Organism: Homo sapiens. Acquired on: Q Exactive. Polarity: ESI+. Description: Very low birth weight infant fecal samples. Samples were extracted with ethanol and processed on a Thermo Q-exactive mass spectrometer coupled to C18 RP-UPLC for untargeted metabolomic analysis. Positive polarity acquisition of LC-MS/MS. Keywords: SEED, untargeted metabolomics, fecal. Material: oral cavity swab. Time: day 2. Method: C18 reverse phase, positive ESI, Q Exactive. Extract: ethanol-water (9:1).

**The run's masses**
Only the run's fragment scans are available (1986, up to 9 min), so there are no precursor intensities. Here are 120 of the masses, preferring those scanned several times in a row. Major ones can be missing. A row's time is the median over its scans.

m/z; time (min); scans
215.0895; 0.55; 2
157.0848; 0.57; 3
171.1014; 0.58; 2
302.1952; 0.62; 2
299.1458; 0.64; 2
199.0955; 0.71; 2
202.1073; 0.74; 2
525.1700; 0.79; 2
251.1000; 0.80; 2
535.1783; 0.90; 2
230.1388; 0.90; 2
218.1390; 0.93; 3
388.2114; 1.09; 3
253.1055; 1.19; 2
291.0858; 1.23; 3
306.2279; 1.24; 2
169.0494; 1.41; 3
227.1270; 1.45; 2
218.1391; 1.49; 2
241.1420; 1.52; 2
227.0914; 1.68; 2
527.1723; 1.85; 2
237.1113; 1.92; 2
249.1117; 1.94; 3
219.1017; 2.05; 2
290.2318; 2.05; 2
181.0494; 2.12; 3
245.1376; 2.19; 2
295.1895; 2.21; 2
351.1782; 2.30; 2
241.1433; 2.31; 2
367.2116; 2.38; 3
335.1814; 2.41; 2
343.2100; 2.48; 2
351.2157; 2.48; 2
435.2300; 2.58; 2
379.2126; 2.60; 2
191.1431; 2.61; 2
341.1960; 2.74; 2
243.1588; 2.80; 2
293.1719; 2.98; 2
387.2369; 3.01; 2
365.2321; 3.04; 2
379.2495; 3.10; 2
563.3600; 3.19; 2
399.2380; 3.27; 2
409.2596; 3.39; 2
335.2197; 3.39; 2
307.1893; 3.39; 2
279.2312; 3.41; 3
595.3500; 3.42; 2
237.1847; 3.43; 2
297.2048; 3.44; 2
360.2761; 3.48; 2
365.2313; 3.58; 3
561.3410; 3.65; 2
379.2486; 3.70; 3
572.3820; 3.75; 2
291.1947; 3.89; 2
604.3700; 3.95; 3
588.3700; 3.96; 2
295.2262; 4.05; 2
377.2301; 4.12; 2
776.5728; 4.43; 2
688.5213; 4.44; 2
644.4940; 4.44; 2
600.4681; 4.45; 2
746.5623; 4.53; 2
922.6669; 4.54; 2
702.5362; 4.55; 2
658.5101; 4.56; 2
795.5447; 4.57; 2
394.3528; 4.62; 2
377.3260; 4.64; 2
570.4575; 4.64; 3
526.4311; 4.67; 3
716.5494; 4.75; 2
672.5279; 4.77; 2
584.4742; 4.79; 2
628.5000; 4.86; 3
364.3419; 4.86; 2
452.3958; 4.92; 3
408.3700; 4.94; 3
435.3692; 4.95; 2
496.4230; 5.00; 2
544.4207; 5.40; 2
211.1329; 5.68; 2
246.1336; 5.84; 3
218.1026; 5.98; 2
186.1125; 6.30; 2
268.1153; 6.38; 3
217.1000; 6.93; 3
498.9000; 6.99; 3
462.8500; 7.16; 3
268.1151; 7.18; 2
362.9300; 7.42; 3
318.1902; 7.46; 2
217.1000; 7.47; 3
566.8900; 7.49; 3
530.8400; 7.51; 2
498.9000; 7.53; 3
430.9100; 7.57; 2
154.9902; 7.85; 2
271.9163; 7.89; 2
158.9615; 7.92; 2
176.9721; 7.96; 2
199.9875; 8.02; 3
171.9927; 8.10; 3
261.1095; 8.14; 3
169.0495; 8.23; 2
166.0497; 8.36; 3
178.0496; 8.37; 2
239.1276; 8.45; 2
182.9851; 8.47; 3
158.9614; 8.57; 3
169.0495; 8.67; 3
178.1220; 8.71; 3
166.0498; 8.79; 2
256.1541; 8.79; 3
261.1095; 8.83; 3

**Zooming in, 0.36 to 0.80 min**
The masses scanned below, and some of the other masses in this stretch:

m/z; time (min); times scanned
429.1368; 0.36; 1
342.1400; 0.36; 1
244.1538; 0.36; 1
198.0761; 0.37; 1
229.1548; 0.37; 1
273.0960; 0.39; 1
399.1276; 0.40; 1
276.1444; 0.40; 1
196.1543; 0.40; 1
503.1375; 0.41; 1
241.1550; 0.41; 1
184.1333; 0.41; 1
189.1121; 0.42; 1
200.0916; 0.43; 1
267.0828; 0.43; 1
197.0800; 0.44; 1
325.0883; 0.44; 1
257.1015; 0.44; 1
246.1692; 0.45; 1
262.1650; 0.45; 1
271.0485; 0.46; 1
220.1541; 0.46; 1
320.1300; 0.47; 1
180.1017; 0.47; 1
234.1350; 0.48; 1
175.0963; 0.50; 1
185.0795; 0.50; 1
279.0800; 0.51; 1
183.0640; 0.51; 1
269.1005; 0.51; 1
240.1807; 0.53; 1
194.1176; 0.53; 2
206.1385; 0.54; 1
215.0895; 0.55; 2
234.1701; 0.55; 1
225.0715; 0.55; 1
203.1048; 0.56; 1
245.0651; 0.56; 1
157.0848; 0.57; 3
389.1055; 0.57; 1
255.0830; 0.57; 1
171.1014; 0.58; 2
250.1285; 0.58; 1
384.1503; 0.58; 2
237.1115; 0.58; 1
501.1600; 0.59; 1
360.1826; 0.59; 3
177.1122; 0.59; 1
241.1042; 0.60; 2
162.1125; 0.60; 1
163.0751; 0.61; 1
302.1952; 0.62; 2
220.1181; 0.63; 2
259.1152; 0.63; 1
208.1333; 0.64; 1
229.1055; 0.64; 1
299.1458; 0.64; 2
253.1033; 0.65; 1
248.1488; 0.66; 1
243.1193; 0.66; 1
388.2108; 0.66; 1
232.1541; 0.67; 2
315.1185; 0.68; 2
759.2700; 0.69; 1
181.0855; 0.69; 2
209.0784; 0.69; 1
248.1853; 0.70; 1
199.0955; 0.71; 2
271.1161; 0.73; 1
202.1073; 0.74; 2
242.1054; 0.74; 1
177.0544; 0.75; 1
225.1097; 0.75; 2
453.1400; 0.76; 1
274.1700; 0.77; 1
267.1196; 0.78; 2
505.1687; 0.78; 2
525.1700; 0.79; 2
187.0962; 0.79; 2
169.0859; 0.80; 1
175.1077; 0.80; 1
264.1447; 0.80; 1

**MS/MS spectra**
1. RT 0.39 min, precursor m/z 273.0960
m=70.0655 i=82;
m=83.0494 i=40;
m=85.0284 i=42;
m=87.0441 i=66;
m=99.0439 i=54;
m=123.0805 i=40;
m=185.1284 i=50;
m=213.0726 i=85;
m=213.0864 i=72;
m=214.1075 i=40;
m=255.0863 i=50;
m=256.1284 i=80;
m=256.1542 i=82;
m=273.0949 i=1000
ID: Mass differences fit H2O to 255.0863. By mass alone: 87.0441 C4H7O2+, 85.0284 C4H5O2+, 70.0655 C4H8N+. Commonly read as 70.0655 (proline immonium), though other structures fit.

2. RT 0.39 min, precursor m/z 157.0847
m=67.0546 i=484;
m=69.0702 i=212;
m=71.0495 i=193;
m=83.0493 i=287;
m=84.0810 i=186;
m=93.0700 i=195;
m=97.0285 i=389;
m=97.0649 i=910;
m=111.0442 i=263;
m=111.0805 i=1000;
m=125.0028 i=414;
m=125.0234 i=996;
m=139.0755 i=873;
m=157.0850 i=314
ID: By mass alone: 93.0700 C7H9+, 84.0810 C5H10N+, 69.0702 C5H9+, 67.0546 C5H7+. Commonly read as 84.0810 (lysine or pipecolate immonium), though other structures fit.

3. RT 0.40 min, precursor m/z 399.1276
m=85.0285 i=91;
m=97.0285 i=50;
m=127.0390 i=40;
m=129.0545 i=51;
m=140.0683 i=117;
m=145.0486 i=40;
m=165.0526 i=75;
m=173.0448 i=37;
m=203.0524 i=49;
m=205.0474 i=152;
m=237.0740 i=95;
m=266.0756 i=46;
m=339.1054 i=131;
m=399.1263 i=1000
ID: C16H24NaO10+; most likely C16H24O10 as [M+Na]+. No structure assigned. Confidence 0.77.
Assigned peaks:
m/z 85.0285 C4H5O2+
m/z 97.0285 C5H5O2+
m/z 127.0390 C6H7O3+
m/z 129.0545 C6H9O3+
m/z 145.0486 C6H9O4+
m/z 165.0526 C7H10NaO3+
m/z 173.0448 C7H9O5+
m/z 203.0524 C6H12NaO6+
m/z 205.0474 C9H10NaO4+
m/z 237.0740 C10H14NaO5+
m/z 266.0756 C11H15NaO6+•
m/z 339.1054 C14H20NaO8+ (loss of C2H4O2)
m/z 399.1263 precursor

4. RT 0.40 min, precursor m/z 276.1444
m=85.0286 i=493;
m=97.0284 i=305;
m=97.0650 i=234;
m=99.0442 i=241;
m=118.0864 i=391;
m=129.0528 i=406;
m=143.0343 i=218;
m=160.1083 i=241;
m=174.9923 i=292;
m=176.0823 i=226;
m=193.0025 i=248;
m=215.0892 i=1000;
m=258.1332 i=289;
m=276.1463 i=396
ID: Tentative composition C12H22NO6+. Confidence 0.70.
Ranked candidates for C12H18O6 [M+NH4]+:
C1OC1COC1COC2C(OCC3CO3)COC12 0.15
C#CCOC1C(C(O)CO)OC2OC(C)(C)OC21 0.03
other 0.82
Assigned peaks:
m/z 85.0286 C4H5O2+
m/z 97.0284 C5H5O2+
m/z 97.0650 C6H9O+
m/z 99.0442 C5H7O2+
m/z 118.0864 C5H12NO2+
m/z 143.0343 C6H7O4+
m/z 176.0823 C11H12O2+•
m/z 258.1332 C12H20NO5+ (loss of H2O)
m/z 276.1463 precursor

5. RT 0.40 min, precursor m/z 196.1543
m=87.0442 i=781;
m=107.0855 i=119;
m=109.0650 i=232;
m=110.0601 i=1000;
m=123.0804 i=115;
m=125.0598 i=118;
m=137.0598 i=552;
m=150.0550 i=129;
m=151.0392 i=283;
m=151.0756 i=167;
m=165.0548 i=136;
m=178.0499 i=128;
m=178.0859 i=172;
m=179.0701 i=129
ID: Ion formula C8H22NO4+; adduct and structure open. A better scan would help confirm this. Some main peaks are unassigned, so the spectrum may be mixed.

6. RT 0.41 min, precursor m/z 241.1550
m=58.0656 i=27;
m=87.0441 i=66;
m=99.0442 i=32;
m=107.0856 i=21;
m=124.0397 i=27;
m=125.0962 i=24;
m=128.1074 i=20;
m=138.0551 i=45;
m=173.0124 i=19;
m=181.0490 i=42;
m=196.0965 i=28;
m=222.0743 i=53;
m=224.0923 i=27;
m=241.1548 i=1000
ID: Tentative composition C12H21N2O3+. Confidence 0.69.
Assigned peaks:
m/z 58.0656 C3H8N+
m/z 87.0441 C4H7O2+
m/z 99.0442 C5H7O2+
m/z 107.0856 C8H11+
m/z 124.0397 C6H6NO2+
m/z 128.1074 C7H14NO+
m/z 138.0551 C7H8NO2+
m/z 196.0965 C10H14NO3+ (loss of C2H7N)
m/z 241.1548 precursor

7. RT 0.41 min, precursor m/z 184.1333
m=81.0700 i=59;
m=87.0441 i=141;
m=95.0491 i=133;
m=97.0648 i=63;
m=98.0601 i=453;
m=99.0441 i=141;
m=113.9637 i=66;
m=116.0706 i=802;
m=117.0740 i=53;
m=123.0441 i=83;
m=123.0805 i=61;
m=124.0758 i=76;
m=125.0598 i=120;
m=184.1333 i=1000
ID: C10H18NO2+; most likely C10H17NO2 as [M+H]+. No structure assigned. Confidence 0.90.
Assigned peaks:
m/z 81.0700 C6H9+
m/z 87.0441 C4H7O2+ (loss of C6H11N)
m/z 95.0491 C6H7O+ (loss of C4H11NO)
m/z 97.0648 C6H9O+ (loss of C4H9NO)
m/z 98.0601 C5H8NO+ (loss of C5H10O)
m/z 99.0441 C5H7O2+ (loss of C5H11N)
m/z 116.0706 C5H10NO2+ (loss of C5H8)
m/z 124.0758 C7H10NO+ (loss of C3H8O)
m/z 125.0598 C7H9O2+ (loss of C3H9N)
m/z 184.1333 precursor

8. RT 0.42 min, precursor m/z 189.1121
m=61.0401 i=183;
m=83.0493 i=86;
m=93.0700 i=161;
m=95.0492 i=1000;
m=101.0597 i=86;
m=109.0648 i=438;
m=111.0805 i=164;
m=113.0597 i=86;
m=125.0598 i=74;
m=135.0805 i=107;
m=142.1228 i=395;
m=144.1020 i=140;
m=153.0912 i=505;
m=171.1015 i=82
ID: C9H17O4+; most likely C9H16O4 as [M+H]+. No structure assigned. Confidence 0.80.
Assigned peaks:
m/z 83.0493 C5H7O+
m/z 93.0700 C7H9+
m/z 95.0492 C6H7O+
m/z 101.0597 C5H9O2+ (loss of C4H8O2)
m/z 109.0648 C7H9O+
m/z 111.0805 C7H11O+ (loss of C2H6O3)
m/z 113.0597 C6H9O2+ (loss of C3H8O2)
m/z 125.0598 C7H9O2+
m/z 153.0912 C9H13O2+ (loss of 2 H2O)
m/z 171.1015 C9H15O3+ (loss of H2O)

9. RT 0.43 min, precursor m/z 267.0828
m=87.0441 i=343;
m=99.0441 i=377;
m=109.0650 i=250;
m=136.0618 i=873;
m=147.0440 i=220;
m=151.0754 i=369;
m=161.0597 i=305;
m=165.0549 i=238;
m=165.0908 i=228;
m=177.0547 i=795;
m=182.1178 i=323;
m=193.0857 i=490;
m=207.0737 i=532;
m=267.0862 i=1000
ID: By mass alone: 87.0441 C4H7O2+.

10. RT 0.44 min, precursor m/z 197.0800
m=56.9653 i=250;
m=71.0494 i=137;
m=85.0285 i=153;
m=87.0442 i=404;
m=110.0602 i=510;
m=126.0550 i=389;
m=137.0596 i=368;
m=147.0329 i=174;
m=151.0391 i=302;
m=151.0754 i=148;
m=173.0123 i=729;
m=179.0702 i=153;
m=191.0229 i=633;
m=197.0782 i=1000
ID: Mass differences fit H2O to 179.0702, CH2O2 to 151.0754, C2H6O to 151.0391, C2H4O2 to 137.0596. By mass alone: 87.0442 C4H7O2+, 85.0285 C4H5O2+.

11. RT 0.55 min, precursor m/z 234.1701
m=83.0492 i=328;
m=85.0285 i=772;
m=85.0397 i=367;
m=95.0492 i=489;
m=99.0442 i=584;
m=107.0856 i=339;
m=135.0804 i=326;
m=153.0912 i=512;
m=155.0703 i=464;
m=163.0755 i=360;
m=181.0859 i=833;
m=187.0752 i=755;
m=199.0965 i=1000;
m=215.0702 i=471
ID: Tentative composition C11H24NO4+. Confidence 0.79.
Assigned peaks:
m/z 83.0492 C5H7O+
m/z 85.0285 C4H5O2+
m/z 95.0492 C6H7O+
m/z 99.0442 C5H7O2+
m/z 107.0856 C8H11+
m/z 153.0912 C9H13O2+

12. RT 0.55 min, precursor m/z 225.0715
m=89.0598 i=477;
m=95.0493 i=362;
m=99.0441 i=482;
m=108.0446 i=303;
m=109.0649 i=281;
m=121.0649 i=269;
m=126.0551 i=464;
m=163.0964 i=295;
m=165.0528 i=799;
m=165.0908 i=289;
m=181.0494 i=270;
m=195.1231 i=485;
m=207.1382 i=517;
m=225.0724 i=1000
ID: Tentative composition C9H14NaO5+. A better scan would help confirm this. Confidence 0.67.
Assigned peaks:
m/z 89.0598 C4H9O2+
m/z 95.0493 C6H7O+
m/z 99.0441 C5H7O2+
m/z 109.0649 C7H9O+
m/z 121.0649 C8H9O+
m/z 165.0528 C7H10NaO3+ (loss of C2H4O2)
m/z 225.0724 precursor

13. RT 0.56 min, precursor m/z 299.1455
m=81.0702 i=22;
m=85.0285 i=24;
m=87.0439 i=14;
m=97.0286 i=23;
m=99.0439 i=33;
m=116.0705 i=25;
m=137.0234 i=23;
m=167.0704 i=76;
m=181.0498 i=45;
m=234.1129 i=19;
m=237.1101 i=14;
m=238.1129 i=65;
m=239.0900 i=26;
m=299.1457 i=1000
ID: By mass alone: 116.0705 C5H10NO2+, 87.0439 C4H7O2+, 85.0285 C4H5O2+, 81.0702 C6H9+.

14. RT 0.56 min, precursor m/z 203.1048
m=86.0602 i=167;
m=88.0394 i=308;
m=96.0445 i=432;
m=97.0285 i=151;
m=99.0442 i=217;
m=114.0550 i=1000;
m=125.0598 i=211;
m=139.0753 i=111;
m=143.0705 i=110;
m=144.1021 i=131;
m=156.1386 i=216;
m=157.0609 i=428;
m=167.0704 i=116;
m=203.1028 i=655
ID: Tentative composition C8H15N2O4+. Confidence 0.83.
Assigned peaks:
m/z 86.0602 C4H8NO+
m/z 88.0394 C3H6NO2+
m/z 96.0445 C5H6NO+
m/z 97.0285 C5H5O2+
m/z 99.0442 C5H7O2+
m/z 114.0550 C5H8NO2+ (loss of C3H7NO2)
m/z 125.0598 C7H9O2+ (loss of CH6N2O2)
m/z 143.0705 C7H11O3+ (loss of CH4N2O)
m/z 144.1021 C7H14NO2+ (loss of CHNO2)
m/z 157.0609 C6H9N2O3+ (loss of C2H6O)
m/z 203.1028 precursor

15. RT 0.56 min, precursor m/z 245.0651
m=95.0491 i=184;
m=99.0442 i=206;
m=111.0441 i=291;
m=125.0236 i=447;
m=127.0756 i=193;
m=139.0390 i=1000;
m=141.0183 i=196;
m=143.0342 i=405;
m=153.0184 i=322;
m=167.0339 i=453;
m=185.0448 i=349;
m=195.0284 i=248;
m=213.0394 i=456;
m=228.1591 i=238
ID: Tentative composition C10H13O7+. Confidence 0.82.
Assigned peaks:
m/z 95.0491 C6H7O+
m/z 99.0442 C5H7O2+
m/z 111.0441 C6H7O2+
m/z 125.0236 C6H5O3+
m/z 127.0756 C7H11O2+
m/z 139.0390 C7H7O3+
m/z 141.0183 C6H5O4+
m/z 143.0342 C6H7O4+
m/z 153.0184 C7H5O4+ (loss of C3H8O3)
m/z 167.0339 C8H7O4+ (loss of C2H6O3)
m/z 185.0448 C8H9O5+ (loss of C2H4O2)
m/z 195.0284 C9H7O5+
m/z 213.0394 C9H9O6+ (loss of CH4O)

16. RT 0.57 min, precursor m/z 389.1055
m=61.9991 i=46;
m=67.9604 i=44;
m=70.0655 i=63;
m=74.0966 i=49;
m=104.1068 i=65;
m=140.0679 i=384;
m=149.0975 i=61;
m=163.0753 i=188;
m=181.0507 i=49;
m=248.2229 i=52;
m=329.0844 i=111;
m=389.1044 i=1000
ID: Mass differences fit C2H4O2 to 329.0844. By mass alone: 104.1068 C5H14NO+, 74.0966 C4H12N+, 70.0655 C4H8N+. Commonly read as 104.1068 (choline), 70.0655 (proline immonium), though other structures fit.

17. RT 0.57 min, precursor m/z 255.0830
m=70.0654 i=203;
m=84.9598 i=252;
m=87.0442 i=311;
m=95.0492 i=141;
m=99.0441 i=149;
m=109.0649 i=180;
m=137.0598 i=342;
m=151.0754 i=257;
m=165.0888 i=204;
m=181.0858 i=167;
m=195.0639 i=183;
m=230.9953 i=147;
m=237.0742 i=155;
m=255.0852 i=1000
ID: By mass alone: 87.0442 C4H7O2+.

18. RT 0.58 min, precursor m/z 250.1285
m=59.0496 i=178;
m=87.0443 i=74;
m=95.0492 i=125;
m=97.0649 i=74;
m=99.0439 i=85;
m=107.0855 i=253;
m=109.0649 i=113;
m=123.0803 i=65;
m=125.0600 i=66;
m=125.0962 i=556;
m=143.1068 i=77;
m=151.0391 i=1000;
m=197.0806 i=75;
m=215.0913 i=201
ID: Tentative composition C10H20NO6+. A better scan would help confirm this. Confidence 0.89.
Assigned peaks:
m/z 59.0496 C3H7O+
m/z 87.0443 C4H7O2+
m/z 95.0492 C6H7O+
m/z 97.0649 C6H9O+
m/z 99.0439 C5H7O2+
m/z 107.0855 C8H11+
m/z 109.0649 C7H9O+
m/z 125.0600 C7H9O2+
m/z 143.1068 C8H15O2+
m/z 151.0391 C8H7O3+
m/z 197.0806 C10H13O4+ (loss of 2 H2O + NH3)
m/z 215.0913 C10H15O5+ (loss of H2O + NH3)

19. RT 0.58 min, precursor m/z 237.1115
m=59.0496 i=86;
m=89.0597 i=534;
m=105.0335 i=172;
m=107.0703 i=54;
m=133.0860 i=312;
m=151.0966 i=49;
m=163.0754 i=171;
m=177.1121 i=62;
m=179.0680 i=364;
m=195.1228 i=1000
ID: Ion formula C13H17O4+; adduct and structure open. A better scan would help confirm this. Some main peaks are unassigned, so the spectrum may be mixed.

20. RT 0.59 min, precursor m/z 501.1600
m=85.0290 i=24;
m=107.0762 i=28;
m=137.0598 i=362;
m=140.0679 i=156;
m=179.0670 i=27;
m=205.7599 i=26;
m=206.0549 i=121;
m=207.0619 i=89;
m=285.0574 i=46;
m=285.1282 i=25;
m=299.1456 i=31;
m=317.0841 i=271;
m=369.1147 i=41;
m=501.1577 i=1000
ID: [M+Na]+ of C20H30O13; a weak lead is Kelampayoside A, COc1cc(OC2OC(COC3OCC(O)(CO)C3O)C(O)C(O)C2O)cc(OC)c1OC or something close to it. Confidence 0.60.
Assigned peaks:
m/z 85.0290 C4H5O2+
m/z 137.0598 C8H9O2+
m/z 179.0670 C8H12NaO3+
m/z 206.0549 C9H11NaO4+•
m/z 207.0619 C9H12NaO4+
m/z 285.0574 C10H14NaO8+
m/z 299.1456 C13H24NaO6+
m/z 317.0841 C11H18NaO9+
m/z 369.1147 C15H22NaO9+
m/z 501.1577 precursor

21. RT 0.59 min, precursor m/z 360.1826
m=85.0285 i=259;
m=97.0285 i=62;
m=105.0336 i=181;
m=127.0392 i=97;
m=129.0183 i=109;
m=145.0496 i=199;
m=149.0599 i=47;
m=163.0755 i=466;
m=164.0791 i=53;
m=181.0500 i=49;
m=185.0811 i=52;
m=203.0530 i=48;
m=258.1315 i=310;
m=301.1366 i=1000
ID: Tentative composition C20H26NO5+. A better scan would help confirm this.

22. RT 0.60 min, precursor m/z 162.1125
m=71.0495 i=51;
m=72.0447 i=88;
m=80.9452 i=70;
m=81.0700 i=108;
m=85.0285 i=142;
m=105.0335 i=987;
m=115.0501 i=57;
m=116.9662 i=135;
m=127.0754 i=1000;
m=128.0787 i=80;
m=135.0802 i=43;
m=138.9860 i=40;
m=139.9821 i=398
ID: C7H16NO3+; most likely C7H12O3 as [M+NH4]+. No structure assigned. Some main peaks are unassigned, so the spectrum may be mixed.

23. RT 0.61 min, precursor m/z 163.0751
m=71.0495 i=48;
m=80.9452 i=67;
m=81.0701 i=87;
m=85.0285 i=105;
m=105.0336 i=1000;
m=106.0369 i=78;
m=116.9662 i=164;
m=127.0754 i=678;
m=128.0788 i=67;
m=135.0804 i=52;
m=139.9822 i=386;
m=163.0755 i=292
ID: C10H11O2+; most likely C10H10O2 as [M+H]+. No structure assigned.

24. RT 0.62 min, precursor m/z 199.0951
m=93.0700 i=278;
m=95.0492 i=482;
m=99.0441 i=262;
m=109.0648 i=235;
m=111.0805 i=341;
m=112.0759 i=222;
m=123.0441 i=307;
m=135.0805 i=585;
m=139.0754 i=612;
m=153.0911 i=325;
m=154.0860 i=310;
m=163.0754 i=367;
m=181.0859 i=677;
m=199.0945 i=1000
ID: By mass alone: 93.0700 C7H9+.

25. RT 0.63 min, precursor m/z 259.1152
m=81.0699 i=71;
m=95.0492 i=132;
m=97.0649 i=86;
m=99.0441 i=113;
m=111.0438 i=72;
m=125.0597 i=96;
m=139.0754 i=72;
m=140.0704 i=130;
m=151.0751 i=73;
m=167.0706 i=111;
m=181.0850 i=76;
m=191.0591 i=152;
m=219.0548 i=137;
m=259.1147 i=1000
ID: Tentative composition C10H20NaO6+. Another ion of the same compound would help confirm this. Confidence 0.51.
Assigned peaks:
m/z 81.0699 C6H9+
m/z 95.0492 C6H7O+
m/z 97.0649 C6H9O+
m/z 99.0441 C5H7O2+
m/z 111.0438 C6H7O2+
m/z 125.0597 C7H9O2+
m/z 139.0754 C8H11O2+
m/z 151.0751 C9H11O2+
m/z 167.0706 C9H11O3+
m/z 181.0850 C10H13O3+
m/z 259.1147 precursor

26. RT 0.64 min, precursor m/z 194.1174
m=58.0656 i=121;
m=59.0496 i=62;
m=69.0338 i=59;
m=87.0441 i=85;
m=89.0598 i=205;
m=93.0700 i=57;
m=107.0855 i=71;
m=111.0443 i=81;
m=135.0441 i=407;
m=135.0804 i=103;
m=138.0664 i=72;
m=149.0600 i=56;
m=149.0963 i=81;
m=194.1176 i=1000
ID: C11H16NO2+; most likely C11H15NO2 as [M+H]+. No structure assigned. Confidence 0.84.
Assigned peaks:
m/z 58.0656 C3H8N+
m/z 59.0496 C3H7O+
m/z 69.0338 C4H5O+
m/z 87.0441 C4H7O2+
m/z 93.0700 C7H9+
m/z 107.0855 C8H11+ (loss of C3H5NO2)
m/z 111.0443 C6H7O2+ (loss of C5H9N)
m/z 135.0441 C8H7O2+ (loss of C3H9N)
m/z 149.0600 C9H9O2+ (loss of C2H7N)
m/z 149.0963 C10H13O+ (loss of CH3NO)
m/z 194.1176 precursor

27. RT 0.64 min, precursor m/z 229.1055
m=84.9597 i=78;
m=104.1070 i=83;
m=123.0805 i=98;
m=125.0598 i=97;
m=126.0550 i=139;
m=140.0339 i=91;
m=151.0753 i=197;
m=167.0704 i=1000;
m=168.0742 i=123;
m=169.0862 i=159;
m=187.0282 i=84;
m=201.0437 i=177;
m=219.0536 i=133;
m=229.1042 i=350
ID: C11H17O5+; most likely C11H16O5 as [M+H]+. No structure assigned. A better scan would help confirm this. Confidence 0.78.
Assigned peaks:
m/z 125.0598 C7H9O2+
m/z 151.0753 C9H11O2+ (loss of C2H6O3)
m/z 167.0704 C9H11O3+ (loss of C2H6O2)
m/z 169.0862 C9H13O3+ (loss of C2H4O2)

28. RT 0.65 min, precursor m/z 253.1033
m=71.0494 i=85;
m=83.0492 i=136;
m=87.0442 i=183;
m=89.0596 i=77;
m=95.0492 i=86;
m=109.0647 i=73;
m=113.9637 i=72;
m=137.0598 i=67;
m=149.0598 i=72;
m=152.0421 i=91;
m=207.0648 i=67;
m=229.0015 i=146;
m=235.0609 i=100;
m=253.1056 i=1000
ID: By mass alone: 89.0596 C4H9O2+, 87.0442 C4H7O2+. Commonly read as 89.0596 (polyethylene glycol unit), though other structures fit.

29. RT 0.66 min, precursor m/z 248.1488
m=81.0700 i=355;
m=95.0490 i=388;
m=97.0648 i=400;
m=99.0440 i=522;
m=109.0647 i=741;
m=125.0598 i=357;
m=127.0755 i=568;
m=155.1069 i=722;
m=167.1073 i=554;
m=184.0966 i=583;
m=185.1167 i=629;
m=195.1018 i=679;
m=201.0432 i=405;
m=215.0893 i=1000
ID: Ion formula C11H22NO5+; adduct and structure open. Confidence 0.99.
Assigned peaks:
m/z 81.0700 C6H9+
m/z 95.0490 C6H7O+
m/z 97.0648 C6H9O+
m/z 99.0440 C5H7O2+
m/z 109.0647 C7H9O+
m/z 125.0598 C7H9O2+
m/z 127.0755 C7H11O2+
m/z 155.1069 C9H15O2+ (loss of C2H7NO3)
m/z 167.1073 C10H15O2+
m/z 184.0966 C9H14NO3+
m/z 185.1167 C10H17O3+ (loss of CH5NO2)
m/z 195.1018 C11H15O3+ (loss of 2 H2O + NH3)

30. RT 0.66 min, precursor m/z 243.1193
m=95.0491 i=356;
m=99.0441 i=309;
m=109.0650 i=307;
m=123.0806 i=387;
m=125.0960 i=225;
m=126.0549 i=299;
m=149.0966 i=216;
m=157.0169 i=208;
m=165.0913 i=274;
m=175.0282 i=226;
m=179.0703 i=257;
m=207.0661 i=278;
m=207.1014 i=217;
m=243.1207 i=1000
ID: Tentative composition C10H20NaO5+. Another ion of the same compound would help confirm this. Confidence 0.66.
Assigned peaks:
m/z 95.0491 C6H7O+
m/z 99.0441 C5H7O2+
m/z 109.0650 C7H9O+
m/z 149.0966 C10H13O+
m/z 165.0913 C10H13O2+
m/z 243.1207 precursor

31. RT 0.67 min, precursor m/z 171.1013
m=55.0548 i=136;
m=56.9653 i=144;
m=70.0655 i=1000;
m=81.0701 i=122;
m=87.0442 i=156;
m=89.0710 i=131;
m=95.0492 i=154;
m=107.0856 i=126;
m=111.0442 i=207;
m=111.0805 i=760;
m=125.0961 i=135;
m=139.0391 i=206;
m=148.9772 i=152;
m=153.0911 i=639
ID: Mass differences fit H2O to 153.0911, C2H4O2 to 111.0805, CH2O2 + H2O to 107.0856. By mass alone: 107.0856 C8H11+, 87.0442 C4H7O2+, 81.0701 C6H9+, 55.0548 C4H7+.

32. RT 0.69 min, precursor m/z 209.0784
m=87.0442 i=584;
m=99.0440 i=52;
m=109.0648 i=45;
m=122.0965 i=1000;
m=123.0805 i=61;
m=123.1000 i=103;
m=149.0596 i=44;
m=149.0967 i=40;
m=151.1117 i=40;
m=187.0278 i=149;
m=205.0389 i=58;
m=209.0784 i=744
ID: Ion formula C9H14NaO4+; adduct and structure open. Another ion of the same compound would help confirm this.

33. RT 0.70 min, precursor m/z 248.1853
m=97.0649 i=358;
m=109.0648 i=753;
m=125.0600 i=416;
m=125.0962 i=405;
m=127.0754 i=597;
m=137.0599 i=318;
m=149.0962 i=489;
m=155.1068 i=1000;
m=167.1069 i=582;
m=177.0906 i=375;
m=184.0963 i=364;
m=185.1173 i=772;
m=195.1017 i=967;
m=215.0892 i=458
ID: Tentative composition C12H26NO4+. Confidence 0.62.
Assigned peaks:
m/z 97.0649 C6H9O+
m/z 109.0648 C7H9O+
m/z 125.0600 C7H9O2+
m/z 127.0754 C7H11O2+
m/z 149.0962 C10H13O+
m/z 155.1068 C9H15O2+
m/z 167.1069 C10H15O2+
m/z 185.1173 C10H17O3+

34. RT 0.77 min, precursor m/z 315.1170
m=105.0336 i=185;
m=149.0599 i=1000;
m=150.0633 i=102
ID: Ranked ion formulas (unconfirmed): C13H19N2O7+, score 0.16.

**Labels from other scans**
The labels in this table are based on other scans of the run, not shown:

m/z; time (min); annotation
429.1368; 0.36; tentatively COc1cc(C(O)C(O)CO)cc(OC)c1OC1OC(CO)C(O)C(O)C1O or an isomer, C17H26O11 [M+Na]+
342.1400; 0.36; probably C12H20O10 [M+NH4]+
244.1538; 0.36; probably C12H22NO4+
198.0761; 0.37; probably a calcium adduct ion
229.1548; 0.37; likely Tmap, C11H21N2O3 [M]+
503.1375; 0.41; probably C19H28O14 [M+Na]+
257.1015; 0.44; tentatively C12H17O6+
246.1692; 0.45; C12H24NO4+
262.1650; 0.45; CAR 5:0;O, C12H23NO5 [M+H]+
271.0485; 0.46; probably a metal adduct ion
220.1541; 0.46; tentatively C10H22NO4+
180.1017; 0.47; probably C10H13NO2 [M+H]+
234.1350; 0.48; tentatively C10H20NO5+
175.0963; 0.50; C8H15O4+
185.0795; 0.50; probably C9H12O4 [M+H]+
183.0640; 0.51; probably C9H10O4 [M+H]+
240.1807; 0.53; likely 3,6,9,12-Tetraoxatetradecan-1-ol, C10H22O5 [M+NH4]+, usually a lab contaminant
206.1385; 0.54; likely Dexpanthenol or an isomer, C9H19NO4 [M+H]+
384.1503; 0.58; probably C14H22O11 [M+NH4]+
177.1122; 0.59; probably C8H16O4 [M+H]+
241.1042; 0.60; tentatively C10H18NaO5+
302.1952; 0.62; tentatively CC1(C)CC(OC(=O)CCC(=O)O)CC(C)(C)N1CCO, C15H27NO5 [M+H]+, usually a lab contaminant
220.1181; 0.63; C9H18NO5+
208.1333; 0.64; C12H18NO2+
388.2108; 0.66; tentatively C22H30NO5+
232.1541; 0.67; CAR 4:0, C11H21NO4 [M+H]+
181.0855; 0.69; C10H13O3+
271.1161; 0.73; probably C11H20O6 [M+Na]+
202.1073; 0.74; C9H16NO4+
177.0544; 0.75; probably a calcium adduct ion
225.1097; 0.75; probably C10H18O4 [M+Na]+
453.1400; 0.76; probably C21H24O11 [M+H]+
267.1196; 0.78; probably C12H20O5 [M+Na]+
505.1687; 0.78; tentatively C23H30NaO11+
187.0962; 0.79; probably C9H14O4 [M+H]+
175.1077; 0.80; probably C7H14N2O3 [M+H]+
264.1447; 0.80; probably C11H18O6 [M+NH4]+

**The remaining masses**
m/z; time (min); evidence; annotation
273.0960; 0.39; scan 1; unknown
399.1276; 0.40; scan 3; probably C16H24O10 [M+Na]+
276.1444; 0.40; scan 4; tentatively C12H22NO6+
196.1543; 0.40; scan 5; probably C8H22NO4+ (the spectrum may be mixed)
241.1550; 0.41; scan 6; tentatively C12H21N2O3+
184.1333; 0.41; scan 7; probably C10H17NO2 [M+H]+
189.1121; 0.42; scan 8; probably C9H16O4 [M+H]+
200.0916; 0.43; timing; probably [M+NH4]+ of the molecule that gives 183.0640 (C9H10O4)
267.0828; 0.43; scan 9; unknown
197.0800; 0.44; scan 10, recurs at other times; unknown (perhaps background, or a peak's tail)
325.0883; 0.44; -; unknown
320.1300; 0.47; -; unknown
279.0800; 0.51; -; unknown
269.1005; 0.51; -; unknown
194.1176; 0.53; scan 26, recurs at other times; probably C11H15NO2 [M+H]+ (perhaps background, or a peak's tail)
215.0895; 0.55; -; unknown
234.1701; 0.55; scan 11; tentatively C11H24NO4+
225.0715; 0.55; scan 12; tentatively C9H14NaO5+
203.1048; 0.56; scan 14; tentatively C8H15N2O4+
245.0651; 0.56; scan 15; tentatively C10H13O7+
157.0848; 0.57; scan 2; unknown
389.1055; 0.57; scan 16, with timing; probably [M+Na]+ of the molecule that gives 384.1503 (C14H22O11)
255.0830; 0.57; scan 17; unknown
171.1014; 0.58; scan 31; unknown
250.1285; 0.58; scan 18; tentatively C10H20NO6+
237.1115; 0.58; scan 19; probably C13H17O4+ (the spectrum may be mixed)
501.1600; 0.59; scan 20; tentatively Kelampayoside A or an isomer, C20H30O13 [M+Na]+
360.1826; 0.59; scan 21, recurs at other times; tentatively C20H26NO5+ (perhaps background, or a peak's tail)
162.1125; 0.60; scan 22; probably C7H12O3 [M+NH4]+ (the spectrum may be mixed)
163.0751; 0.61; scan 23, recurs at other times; probably C10H10O2 [M+H]+ (perhaps background, or a peak's tail)
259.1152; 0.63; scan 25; tentatively C10H20NaO6+
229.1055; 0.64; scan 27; probably C11H16O5 [M+H]+
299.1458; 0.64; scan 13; unknown
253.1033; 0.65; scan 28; unknown
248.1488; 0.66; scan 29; C11H22NO5+
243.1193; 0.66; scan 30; tentatively C10H20NaO5+
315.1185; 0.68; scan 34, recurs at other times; unknown (perhaps background, or a peak's tail)
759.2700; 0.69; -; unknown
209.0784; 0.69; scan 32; probably C9H14NaO4+
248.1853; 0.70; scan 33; tentatively C12H26NO4+
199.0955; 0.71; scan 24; unknown
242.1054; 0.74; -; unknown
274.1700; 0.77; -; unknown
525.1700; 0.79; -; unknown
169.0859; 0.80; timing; probably [M+H-H2O]+ of the molecule that gives 187.0962 (C9H14O4)

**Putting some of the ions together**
- At 0.51 min, 2 masses probably come from one molecule, C9H10O4: 183.0640 [M+H]+ and 200.0916 [M+NH4]+.
- At 0.58 min, 2 masses probably come from one molecule, C14H22O11: 384.1503 [M+NH4]+ and 389.1055 [M+Na]+.
- At 0.79 min, 2 masses probably come from one molecule, C9H14O4: 187.0962 [M+H]+ and 169.0859 [M+H-H2O]+.